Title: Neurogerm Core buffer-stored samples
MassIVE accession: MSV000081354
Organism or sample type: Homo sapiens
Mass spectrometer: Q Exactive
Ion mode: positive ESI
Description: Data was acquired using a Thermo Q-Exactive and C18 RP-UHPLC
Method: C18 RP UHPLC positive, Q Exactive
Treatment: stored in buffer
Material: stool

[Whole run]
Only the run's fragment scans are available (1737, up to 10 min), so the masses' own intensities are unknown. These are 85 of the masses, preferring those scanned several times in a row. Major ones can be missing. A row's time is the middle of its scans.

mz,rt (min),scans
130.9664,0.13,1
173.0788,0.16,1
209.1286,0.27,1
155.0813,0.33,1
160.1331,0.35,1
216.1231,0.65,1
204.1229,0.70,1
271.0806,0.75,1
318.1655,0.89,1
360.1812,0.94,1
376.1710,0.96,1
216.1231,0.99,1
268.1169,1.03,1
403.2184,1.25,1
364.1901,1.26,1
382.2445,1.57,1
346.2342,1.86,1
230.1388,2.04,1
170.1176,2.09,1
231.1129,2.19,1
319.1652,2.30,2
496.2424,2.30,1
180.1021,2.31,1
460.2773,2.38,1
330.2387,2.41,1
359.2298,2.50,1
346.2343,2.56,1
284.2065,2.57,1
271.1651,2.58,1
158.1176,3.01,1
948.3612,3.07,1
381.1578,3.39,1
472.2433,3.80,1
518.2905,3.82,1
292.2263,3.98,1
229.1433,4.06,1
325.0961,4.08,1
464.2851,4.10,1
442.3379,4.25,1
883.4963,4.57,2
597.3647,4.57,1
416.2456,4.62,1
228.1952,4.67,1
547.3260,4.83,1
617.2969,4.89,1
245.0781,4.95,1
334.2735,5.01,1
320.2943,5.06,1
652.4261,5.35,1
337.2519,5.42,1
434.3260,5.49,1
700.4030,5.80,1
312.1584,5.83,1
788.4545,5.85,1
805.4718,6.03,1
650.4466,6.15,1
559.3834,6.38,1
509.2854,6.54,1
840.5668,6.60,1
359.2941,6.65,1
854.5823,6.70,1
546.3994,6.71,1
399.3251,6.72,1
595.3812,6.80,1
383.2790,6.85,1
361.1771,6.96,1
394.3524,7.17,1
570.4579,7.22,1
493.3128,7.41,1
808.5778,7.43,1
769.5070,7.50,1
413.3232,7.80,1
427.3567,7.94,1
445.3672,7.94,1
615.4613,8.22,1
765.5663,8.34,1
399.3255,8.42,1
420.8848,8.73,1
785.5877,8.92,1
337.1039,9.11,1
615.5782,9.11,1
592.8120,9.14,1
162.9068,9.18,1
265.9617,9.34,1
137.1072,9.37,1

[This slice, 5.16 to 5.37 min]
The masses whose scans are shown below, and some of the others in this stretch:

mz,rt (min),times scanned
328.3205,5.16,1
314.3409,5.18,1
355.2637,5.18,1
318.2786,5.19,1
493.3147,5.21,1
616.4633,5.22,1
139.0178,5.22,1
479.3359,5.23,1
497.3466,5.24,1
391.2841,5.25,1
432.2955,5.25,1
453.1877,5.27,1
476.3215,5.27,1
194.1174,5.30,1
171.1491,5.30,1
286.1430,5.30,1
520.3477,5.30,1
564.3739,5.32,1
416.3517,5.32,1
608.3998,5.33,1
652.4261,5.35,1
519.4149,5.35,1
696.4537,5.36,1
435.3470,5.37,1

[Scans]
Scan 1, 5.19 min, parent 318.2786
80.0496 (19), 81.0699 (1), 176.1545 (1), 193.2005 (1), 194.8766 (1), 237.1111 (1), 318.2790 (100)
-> Ion formula C21H36NO+; adduct and structure open.
Fragment ions: m/z 80.0496 C5H6N+; m/z 81.0699 C6H9+; m/z 318.2790 C21H36NO+ (precursor)

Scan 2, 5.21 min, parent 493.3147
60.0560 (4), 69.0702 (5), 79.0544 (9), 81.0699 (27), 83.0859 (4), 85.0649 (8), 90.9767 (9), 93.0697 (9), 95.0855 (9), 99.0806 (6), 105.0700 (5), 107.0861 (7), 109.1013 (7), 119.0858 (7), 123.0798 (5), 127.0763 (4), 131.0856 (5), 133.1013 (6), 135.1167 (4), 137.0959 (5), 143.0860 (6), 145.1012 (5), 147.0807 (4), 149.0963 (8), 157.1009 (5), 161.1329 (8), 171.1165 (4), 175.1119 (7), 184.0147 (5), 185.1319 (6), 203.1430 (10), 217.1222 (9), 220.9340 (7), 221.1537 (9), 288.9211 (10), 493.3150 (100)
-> Ion formula probably C28H45O7+. A better scan would help confirm this.
Fragment ions: m/z 69.0702 C5H9+; m/z 79.0544 C6H7+; m/z 81.0699 C6H9+; m/z 83.0859 C6H11+; m/z 85.0649 C5H9O+; m/z 93.0697 C7H9+; m/z 95.0855 C7H11+; m/z 99.0806 C6H11O+; m/z 105.0700 C8H9+; m/z 107.0861 C8H11+; m/z 109.1013 C8H13+; m/z 119.0858 C9H11+; m/z 123.0798 C8H11O+; m/z 127.0763 C7H11O2+; m/z 131.0856 C10H11+; m/z 133.1013 C10H13+; m/z 135.1167 C10H15+; m/z 137.0959 C9H13O+; m/z 143.0860 C11H11+; m/z 145.1012 C11H13+; m/z 147.0807 C10H11O+; m/z 149.0963 C10H13O+; m/z 157.1009 C12H13+; m/z 161.1329 C12H17+; m/z 171.1165 C13H15+; m/z 175.1119 C12H15O+; m/z 185.1319 C14H17+; m/z 203.1430 C14H19O+; m/z 217.1222 C14H17O2+; m/z 221.1537 C14H21O2+; m/z 493.3150 C28H45O7+ (precursor)

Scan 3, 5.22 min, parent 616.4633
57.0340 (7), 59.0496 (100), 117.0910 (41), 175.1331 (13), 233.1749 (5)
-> [M+NH4]+ of C30H62O11, probably PPG (10), CC(O)COC(C)COC(C)COC(C)COC(C)COC(C)COC(C)COC(C)COC(C)COC(C)CO. Likely class: Organooxygen compounds.
Fragment ions: m/z 57.0340 C3H5O+; m/z 59.0496 C3H7O+; m/z 117.0910 C6H13O2+; m/z 175.1331 C9H19O3+; m/z 233.1749 C12H25O4+
Candidates for C30H62O11 [M+NH4]+, with the chance of each: PPG (10), CC(O)COC(C)COC(C)COC(C)COC(C)COC(C)COC(C)COC(C)COC(C)COC(C)CO (0.81); CC(O)COC(C)COC(C)COC(C)COC(C)COCC(C)OCC(C)OCC(C)OCC(C)OCC(C)O (0.06); other (0.13)

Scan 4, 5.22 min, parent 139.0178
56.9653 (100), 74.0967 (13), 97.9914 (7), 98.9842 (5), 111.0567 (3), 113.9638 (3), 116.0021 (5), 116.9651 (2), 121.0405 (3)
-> Likely inorganic or metal-containing ion.

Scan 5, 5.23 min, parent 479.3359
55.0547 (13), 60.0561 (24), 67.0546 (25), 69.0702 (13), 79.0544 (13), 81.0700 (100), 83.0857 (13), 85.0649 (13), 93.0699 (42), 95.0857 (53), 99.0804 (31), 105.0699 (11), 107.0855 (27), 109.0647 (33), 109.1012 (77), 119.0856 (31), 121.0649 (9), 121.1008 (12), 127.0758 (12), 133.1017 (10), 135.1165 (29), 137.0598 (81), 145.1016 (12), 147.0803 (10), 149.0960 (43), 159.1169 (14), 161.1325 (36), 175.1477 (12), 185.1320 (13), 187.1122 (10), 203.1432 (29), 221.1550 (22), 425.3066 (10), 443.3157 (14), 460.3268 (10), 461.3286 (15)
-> Ion formula C28H47O6+; adduct and structure open.
Fragment ions: m/z 55.0547 C4H7+; m/z 67.0546 C5H7+; m/z 69.0702 C5H9+; m/z 79.0544 C6H7+; m/z 81.0700 C6H9+; m/z 83.0857 C6H11+; m/z 85.0649 C5H9O+; m/z 93.0699 C7H9+; m/z 95.0857 C7H11+; m/z 99.0804 C6H11O+; m/z 105.0699 C8H9+; m/z 107.0855 C8H11+; m/z 109.0647 C7H9O+; m/z 109.1012 C8H13+; m/z 119.0856 C9H11+; m/z 121.0649 C8H9O+; m/z 121.1008 C9H13+; m/z 127.0758 C7H11O2+; m/z 133.1017 C10H13+; m/z 135.1165 C10H15+; m/z 137.0598 C8H9O2+; m/z 145.1016 C11H13+; m/z 147.0803 C10H11O+; m/z 149.0960 C10H13O+; m/z 159.1169 C12H15+; m/z 161.1325 C12H17+; m/z 175.1477 C13H19+; m/z 185.1320 C14H17+; m/z 187.1122 C13H15O+; m/z 203.1432 C14H19O+; m/z 425.3066 C28H41O3+ (loss of 3 H2O); m/z 443.3157 C28H43O4+ (loss of 2 H2O)

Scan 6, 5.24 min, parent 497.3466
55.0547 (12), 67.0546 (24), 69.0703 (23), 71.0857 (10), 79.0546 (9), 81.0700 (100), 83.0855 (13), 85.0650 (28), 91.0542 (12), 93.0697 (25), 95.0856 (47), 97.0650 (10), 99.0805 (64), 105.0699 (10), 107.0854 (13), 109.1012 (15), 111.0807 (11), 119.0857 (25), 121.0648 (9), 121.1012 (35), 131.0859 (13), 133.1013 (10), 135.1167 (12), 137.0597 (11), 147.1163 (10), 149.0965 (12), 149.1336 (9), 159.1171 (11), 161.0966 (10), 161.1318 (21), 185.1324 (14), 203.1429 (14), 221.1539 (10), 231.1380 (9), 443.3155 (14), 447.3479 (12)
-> Ion formula probably C28H49O7+. Another ion of the same compound would help confirm this.
Fragment ions: m/z 55.0547 C4H7+; m/z 67.0546 C5H7+; m/z 69.0703 C5H9+; m/z 71.0857 C5H11+; m/z 79.0546 C6H7+; m/z 81.0700 C6H9+; m/z 83.0855 C6H11+; m/z 85.0650 C5H9O+; m/z 91.0542 C7H7+; m/z 93.0697 C7H9+; m/z 95.0856 C7H11+; m/z 97.0650 C6H9O+; m/z 99.0805 C6H11O+; m/z 105.0699 C8H9+; m/z 107.0854 C8H11+; m/z 109.1012 C8H13+; m/z 111.0807 C7H11O+; m/z 119.0857 C9H11+; m/z 121.0648 C8H9O+; m/z 121.1012 C9H13+; m/z 131.0859 C10H11+; m/z 133.1013 C10H13+; m/z 135.1167 C10H15+; m/z 137.0597 C8H9O2+; m/z 147.1163 C11H15+; m/z 149.0965 C10H13O+; m/z 159.1171 C12H15+; m/z 161.0966 C11H13O+; m/z 161.1318 C12H17+; m/z 185.1324 C14H17+; m/z 203.1429 C14H19O+; m/z 221.1539 C14H21O2+; m/z 231.1380 C15H19O2+; m/z 443.3155 C28H43O4+ (loss of 3 H2O)

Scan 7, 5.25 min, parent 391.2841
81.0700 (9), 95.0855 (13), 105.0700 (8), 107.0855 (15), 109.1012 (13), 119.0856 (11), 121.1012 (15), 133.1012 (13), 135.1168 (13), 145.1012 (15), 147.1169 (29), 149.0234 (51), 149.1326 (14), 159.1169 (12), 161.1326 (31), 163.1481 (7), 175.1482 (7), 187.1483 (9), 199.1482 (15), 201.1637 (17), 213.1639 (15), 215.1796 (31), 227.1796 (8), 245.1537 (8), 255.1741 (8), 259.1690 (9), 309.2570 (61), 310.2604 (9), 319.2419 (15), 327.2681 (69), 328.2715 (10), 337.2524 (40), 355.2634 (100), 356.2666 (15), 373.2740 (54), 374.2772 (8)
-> [M+H]+, C24H38O4, CC(CCC(=O)O)C1CCC2C3CCC4CC(O)CCC4(C)C3CC(=O)C12C, 12-Ketolithocholic acid [level 2]. Class: Lipids and lipid-like molecules / Steroids and steroid derivatives.
Fragment ions: m/z 95.0855 C7H11+; m/z 105.0700 C8H9+; m/z 107.0855 C8H11+; m/z 109.1012 C8H13+; m/z 119.0856 C9H11+; m/z 121.1012 C9H13+; m/z 133.1012 C10H13+; m/z 135.1168 C10H15+; m/z 145.1012 C11H13+; m/z 147.1169 C11H15+; m/z 149.1326 C11H17+; m/z 159.1169 C12H15+; m/z 161.1326 C12H17+; m/z 163.1481 C12H19+; m/z 175.1482 C13H19+; m/z 187.1483 C14H19+; m/z 199.1482 C15H19+ (loss of C9H20O4); m/z 201.1637 C15H21+ (loss of C9H18O4); m/z 213.1639 C16H21+ (loss of C8H18O4); m/z 215.1796 C16H23+ (loss of C8H16O4); m/z 227.1796 C17H23+ (loss of C7H16O4); m/z 245.1537 C16H21O2+ (loss of C8H18O2); m/z 259.1690 C17H23O2+ (loss of C7H16O2); m/z 309.2570 C23H33+; m/z 319.2419 C24H31+; m/z 327.2681 C23H35O+ (loss of CH2O2 + H2O); m/z 337.2524 C24H33O+ (loss of 3 H2O); m/z 355.2634 C24H35O2+ (loss of 2 H2O); m/z 373.2740 C24H37O3+ (loss of H2O)

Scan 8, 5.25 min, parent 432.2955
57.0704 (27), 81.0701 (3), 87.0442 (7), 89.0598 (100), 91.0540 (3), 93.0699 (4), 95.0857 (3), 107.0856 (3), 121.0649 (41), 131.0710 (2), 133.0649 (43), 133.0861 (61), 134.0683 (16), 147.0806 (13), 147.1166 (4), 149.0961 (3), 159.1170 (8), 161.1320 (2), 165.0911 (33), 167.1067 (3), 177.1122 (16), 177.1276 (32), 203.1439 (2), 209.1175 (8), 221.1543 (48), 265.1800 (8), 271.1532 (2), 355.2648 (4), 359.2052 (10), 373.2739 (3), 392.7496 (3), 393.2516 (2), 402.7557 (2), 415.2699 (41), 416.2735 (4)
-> C22H42NO7+; most likely C22H38O7 as [M+NH4]+. No structure assigned.
Fragment ions: m/z 57.0704 C4H9+; m/z 87.0442 C4H7O2+; m/z 89.0598 C4H9O2+; m/z 93.0699 C7H9+; m/z 121.0649 C8H9O+; m/z 133.0649 C9H9O+; m/z 133.0861 C6H13O3+; m/z 147.0806 C10H11O+; m/z 159.1170 C12H15+; m/z 165.0911 C10H13O2+; m/z 177.1122 C8H17O4+; m/z 177.1276 C12H17O+; m/z 209.1175 C12H17O3+; m/z 221.1543 C14H21O2+; m/z 359.2052 C18H31O7+ (loss of C4H11N); m/z 415.2699 C22H39O7+ (loss of NH3)
Candidates for C22H38O7 [M+NH4]+, with the chance of each: CC(C)(C)c1ccc(OCCOCCOCCOCCOCCOCCO)cc1 (in silico) (0.13); other (0.87)

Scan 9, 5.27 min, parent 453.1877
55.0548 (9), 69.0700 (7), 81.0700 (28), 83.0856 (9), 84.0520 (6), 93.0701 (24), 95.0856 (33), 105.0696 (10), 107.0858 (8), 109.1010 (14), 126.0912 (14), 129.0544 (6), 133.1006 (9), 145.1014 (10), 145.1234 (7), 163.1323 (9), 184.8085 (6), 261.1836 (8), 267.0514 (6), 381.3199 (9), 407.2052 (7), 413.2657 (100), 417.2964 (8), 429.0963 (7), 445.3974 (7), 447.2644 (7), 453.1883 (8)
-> Fragments with one fitting formula: 163.1323 C8H19O3+, 145.1014 C11H13+, 133.1006 C10H13+, 109.1010 C8H13+, 107.0858 C8H11+, 105.0696 C8H9+, 95.0856 C7H11+, 93.0701 C7H9+, 83.0856 C6H11+, 81.0700 C6H9+, 69.0700 C5H9+, 55.0548 C4H7+. No formula scored well. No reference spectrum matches.

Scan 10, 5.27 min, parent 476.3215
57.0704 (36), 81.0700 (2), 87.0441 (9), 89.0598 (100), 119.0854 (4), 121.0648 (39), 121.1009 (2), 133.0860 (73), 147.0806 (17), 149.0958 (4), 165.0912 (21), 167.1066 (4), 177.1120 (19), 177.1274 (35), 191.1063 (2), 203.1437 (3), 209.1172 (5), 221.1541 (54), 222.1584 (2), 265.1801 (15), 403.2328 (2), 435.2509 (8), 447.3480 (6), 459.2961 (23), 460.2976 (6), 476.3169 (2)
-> C24H46NO8+; most likely C24H42O8 as [M+NH4]+. No structure assigned.
Fragment ions: m/z 57.0704 C4H9+; m/z 87.0441 C4H7O2+; m/z 89.0598 C4H9O2+; m/z 119.0854 C9H11+; m/z 121.0648 C8H9O+; m/z 133.0860 C6H13O3+; m/z 147.0806 C10H11O+; m/z 149.0958 C10H13O+; m/z 165.0912 C10H13O2+; m/z 167.1066 C10H15O2+; m/z 177.1120 C8H17O4+; m/z 177.1274 C12H17O+; m/z 209.1172 C12H17O3+; m/z 221.1541 C14H21O2+; m/z 459.2961 C24H43O8+ (loss of NH3); m/z 476.3169 C24H46NO8+ (precursor)
Candidates for C24H42O8 [M+NH4]+, with the chance of each: CC(C)(C)c1ccc(OCCOCCOCCOCCOCCOCCOCCO)cc1 (in silico) (0.12); CCC(C)c1ccc(OCCOCCOCCOCCOCCOCCOCCO)cc1 (in silico) (0.03); other (0.85)

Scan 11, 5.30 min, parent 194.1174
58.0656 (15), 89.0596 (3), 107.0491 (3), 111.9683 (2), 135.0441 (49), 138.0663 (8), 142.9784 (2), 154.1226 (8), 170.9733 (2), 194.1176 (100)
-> Tentatively (4-carboxyphenyl)methyl-trimethylazanium, C[N+](C)(C)Cc1ccc(C(=O)O)cc1 (C11H16NO2, [M]+).
Fragment ions: m/z 58.0656 C3H8N+ (loss of C8H8O2); m/z 107.0491 C7H7O+ (loss of C4H9NO); m/z 135.0441 C8H7O2+ (loss of C3H9N); m/z 194.1176 C11H16NO2+ (precursor)
Candidates for C11H16NO2 [M]+, with the chance of each: (4-carboxyphenyl)methyl-trimethylazanium, C[N+](C)(C)Cc1ccc(C(=O)O)cc1 (0.55); (3-carboxyphenyl)methyl-trimethylazanium, C[N+](C)(C)Cc1cccc(C(=O)O)c1 (0.06); other (0.39)

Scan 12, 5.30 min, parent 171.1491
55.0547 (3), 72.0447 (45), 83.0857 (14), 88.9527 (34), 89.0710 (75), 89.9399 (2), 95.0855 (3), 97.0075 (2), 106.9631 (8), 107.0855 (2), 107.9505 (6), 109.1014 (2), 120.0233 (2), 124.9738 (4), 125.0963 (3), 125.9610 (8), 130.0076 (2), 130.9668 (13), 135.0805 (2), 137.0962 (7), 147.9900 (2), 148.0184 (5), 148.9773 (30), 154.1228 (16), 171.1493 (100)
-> Ion formula C9H19N2O+; adduct and structure open.
Fragment ions: m/z 72.0447 C3H6NO+ (loss of C6H13N); m/z 83.0857 C6H11+ (loss of C3H8N2O); m/z 89.0710 C3H9N2O+ (loss of C6H10); m/z 154.1228 C9H16NO+ (loss of NH3); m/z 171.1493 C9H19N2O+ (precursor)
Candidates for C9H18N2O [M+H]+, with the chance of each: 3-Cyclohexyl-1,1-dimethylurea, CN(C)C(=O)NC1CCCCC1 (0.37); other (0.63)

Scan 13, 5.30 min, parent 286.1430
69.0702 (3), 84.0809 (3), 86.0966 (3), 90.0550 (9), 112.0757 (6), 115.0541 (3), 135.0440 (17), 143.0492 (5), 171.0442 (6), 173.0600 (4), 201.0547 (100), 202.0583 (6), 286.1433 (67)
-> [M+H]+, C17H19NO3, C(=CC=CC(=O)N1CCCCC1)c1ccc2c(c1)OCO2, Piperine [level 2]. (Alkaloids and derivatives).
Fragment ions: m/z 69.0702 C5H9+; m/z 84.0809 C5H10N+ tetrahydropyridinium (piperidine type); m/z 86.0966 C5H12N+ (*N1CCCCC1); m/z 112.0757 C6H10NO+ (*C(=O)N1CCCCC1); m/z 115.0541 C9H7+ (loss of C8H13NO3); m/z 135.0440 C8H7O2+ (loss of C9H13NO); m/z 143.0492 C10H7O+ (loss of C7H13NO2); m/z 171.0442 C11H7O2+ (loss of C6H13NO); m/z 173.0600 C11H9O2+ (*C=CC=Cc1ccc2c(c1)OCO2); m/z 201.0547 C12H9O3+ (*C(=O)C=CC=Cc1ccc2c(c1)OCO2); m/z 286.1433 C17H20NO3+ (precursor)

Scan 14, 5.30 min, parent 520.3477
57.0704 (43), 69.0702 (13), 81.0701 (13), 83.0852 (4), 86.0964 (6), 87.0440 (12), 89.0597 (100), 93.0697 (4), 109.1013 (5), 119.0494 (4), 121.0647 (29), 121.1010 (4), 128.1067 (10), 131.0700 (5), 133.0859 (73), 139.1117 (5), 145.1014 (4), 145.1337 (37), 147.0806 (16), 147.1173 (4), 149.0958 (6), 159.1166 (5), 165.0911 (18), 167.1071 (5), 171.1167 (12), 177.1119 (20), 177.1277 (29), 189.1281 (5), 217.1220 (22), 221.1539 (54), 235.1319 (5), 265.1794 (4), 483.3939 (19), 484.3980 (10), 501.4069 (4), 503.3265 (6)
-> C26H50NO9+; most likely C26H46O9 as [M+NH4]+. No structure assigned.
Fragment ions: m/z 57.0704 C4H9+; m/z 69.0702 C5H9+; m/z 81.0701 C6H9+; m/z 87.0440 C4H7O2+; m/z 89.0597 C4H9O2+; m/z 109.1013 C8H13+; m/z 121.0647 C8H9O+; m/z 131.0700 C6H11O3+; m/z 133.0859 C6H13O3+; m/z 139.1117 C9H15O+; m/z 145.1014 C11H13+; m/z 147.0806 C10H11O+; m/z 149.0958 C10H13O+; m/z 159.1166 C12H15+; m/z 165.0911 C10H13O2+; m/z 167.1071 C10H15O2+; m/z 171.1167 C13H15+; m/z 177.1119 C8H17O4+; m/z 177.1277 C12H17O+; m/z 189.1281 C13H17O+; m/z 217.1220 C14H17O2+; m/z 221.1539 C14H21O2+; m/z 235.1319 C14H19O3+; m/z 265.1794 C16H25O3+

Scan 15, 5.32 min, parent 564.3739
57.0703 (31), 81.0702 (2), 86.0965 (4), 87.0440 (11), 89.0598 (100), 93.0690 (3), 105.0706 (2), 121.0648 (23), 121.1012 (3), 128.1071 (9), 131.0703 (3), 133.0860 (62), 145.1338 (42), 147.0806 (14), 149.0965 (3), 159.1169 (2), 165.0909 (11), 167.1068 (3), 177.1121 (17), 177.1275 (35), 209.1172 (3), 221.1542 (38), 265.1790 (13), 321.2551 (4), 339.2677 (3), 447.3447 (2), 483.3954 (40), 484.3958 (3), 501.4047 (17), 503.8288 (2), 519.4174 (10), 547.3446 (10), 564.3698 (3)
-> Ion formula probably C28H54NO10+.
Fragment ions: m/z 57.0703 C4H9+; m/z 87.0440 C4H7O2+; m/z 89.0598 C4H9O2+; m/z 121.0648 C8H9O+; m/z 133.0860 C6H13O3+; m/z 147.0806 C10H11O+; m/z 165.0909 C10H13O2+; m/z 177.1121 C8H17O4+; m/z 177.1275 C12H17O+; m/z 221.1542 C14H21O2+; m/z 265.1790 C16H25O3+; m/z 564.3698 C28H54NO10+ (precursor)

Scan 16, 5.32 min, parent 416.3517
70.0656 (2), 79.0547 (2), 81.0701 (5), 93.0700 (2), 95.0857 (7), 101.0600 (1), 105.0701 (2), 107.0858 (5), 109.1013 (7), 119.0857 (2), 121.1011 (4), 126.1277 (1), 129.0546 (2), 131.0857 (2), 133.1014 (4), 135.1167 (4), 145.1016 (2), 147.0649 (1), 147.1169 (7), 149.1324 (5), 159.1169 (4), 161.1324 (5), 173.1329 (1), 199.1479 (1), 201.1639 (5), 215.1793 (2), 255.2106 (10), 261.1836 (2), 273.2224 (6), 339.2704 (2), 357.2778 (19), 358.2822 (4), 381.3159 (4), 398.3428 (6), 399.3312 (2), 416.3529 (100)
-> Ion formula probably C27H46NO2+.
Fragment ions: m/z 70.0656 C4H8N+; m/z 79.0547 C6H7+; m/z 81.0701 C6H9+; m/z 93.0700 C7H9+; m/z 95.0857 C7H11+; m/z 101.0600 C5H9O2+; m/z 105.0701 C8H9+; m/z 107.0858 C8H11+; m/z 109.1013 C8H13+; m/z 119.0857 C9H11+; m/z 121.1011 C9H13+; m/z 126.1277 C8H16N+; m/z 131.0857 C10H11+; m/z 133.1014 C10H13+; m/z 135.1167 C10H15+; m/z 145.1016 C11H13+; m/z 147.1169 C11H15+; m/z 149.1324 C11H17+; m/z 159.1169 C12H15+; m/z 161.1324 C12H17+; m/z 173.1329 C13H17+; m/z 199.1479 C15H19+; m/z 201.1639 C15H21+; m/z 215.1793 C16H23+; m/z 255.2106 C19H27+ (loss of C8H19NO2); m/z 273.2224 C19H29O+ (loss of C8H17NO); m/z 357.2778 C24H37O2+ (loss of C3H9N); m/z 381.3159 C27H41O+ (loss of H2O + NH3); m/z 398.3428 C27H44NO+ (loss of H2O); m/z 416.3529 C27H46NO2+ (precursor)

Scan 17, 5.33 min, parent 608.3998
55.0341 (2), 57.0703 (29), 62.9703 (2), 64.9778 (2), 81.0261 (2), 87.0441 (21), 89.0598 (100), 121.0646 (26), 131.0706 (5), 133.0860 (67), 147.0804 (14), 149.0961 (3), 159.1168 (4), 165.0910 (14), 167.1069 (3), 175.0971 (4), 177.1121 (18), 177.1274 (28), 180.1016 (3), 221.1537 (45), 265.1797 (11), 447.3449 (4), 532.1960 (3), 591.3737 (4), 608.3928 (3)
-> [M+NH4]+ of C30H54O11; a weak lead is CCCCc1ccc(OCCOCCOCCOCCOCCOCCOCCOCCOCCOCCO)cc1 or something close to it. Likely class: Benzene and substituted derivatives.
Fragment ions: m/z 57.0703 C4H9+; m/z 87.0441 C4H7O2+; m/z 89.0598 C4H9O2+; m/z 121.0646 C8H9O+; m/z 131.0706 C6H11O3+; m/z 133.0860 C6H13O3+; m/z 147.0804 C10H11O+; m/z 165.0910 C10H13O2+; m/z 175.0971 C8H15O4+; m/z 177.1121 C8H17O4+; m/z 177.1274 C12H17O+; m/z 221.1537 C14H21O2+; m/z 265.1797 C16H25O3+; m/z 591.3737 C30H55O11+ (loss of NH3)
Candidates for C30H54O11 [M+NH4]+, with the chance of each: CCCCc1ccc(OCCOCCOCCOCCOCCOCCOCCOCCOCCOCCO)cc1 (0.24); CC(C)(C)c1ccc(OCCOCCOCCOCCOCCOCCOCCOCCOCCOCCO)cc1 (in silico) (0.09); other (0.67)

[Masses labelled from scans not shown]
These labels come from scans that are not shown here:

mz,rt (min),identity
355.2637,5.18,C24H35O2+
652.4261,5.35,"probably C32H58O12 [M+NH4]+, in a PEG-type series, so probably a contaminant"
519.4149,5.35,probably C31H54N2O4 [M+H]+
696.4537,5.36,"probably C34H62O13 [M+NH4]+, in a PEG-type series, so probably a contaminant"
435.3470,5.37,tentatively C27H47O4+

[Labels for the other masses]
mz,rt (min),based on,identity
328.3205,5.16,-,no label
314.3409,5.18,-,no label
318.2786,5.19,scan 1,C21H36NO+
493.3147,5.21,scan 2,tentatively C28H45O7+
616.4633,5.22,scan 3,"likely PPG (10), C30H62O11 [M+NH4]+, usually a lab contaminant"
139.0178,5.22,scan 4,probably an inorganic or metal-containing ion
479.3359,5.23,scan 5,C28H47O6+
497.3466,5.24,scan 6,tentatively C28H49O7+
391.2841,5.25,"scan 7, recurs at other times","putatively 12-Ketolithocholic acid, C24H38O4 [M+H]+ (perhaps background, or a peak's tail)"
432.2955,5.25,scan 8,"probably C22H38O7 [M+NH4]+, in a PEG-type series, so probably a contaminant"
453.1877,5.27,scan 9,no label
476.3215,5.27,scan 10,"probably C24H42O8 [M+NH4]+, in a PEG-type series, so probably a contaminant"
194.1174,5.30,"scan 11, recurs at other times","tentatively (4-carboxyphenyl)methyl-trimethylazanium, C11H16NO2 [M]+, usually a lab contaminant (perhaps background, or a peak's tail)"
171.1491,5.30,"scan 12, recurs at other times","C9H19N2O+ (perhaps background, or a peak's tail)"
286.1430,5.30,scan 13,"putatively Piperine, C17H19NO3 [M+H]+"
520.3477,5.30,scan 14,"probably C26H46O9 [M+NH4]+, in a PEG-type series, so probably a contaminant"
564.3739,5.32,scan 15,"tentatively C28H54NO10+, in a PEG-type series, so probably a contaminant"
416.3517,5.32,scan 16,tentatively C27H46NO2+
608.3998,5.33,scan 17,"tentatively CCCCc1ccc(OCCOCCOCCOCCOCCOCCOCCOCCOCCOCCO)cc1 or an isomer, C30H54O11 [M+NH4]+, usually a lab contaminant"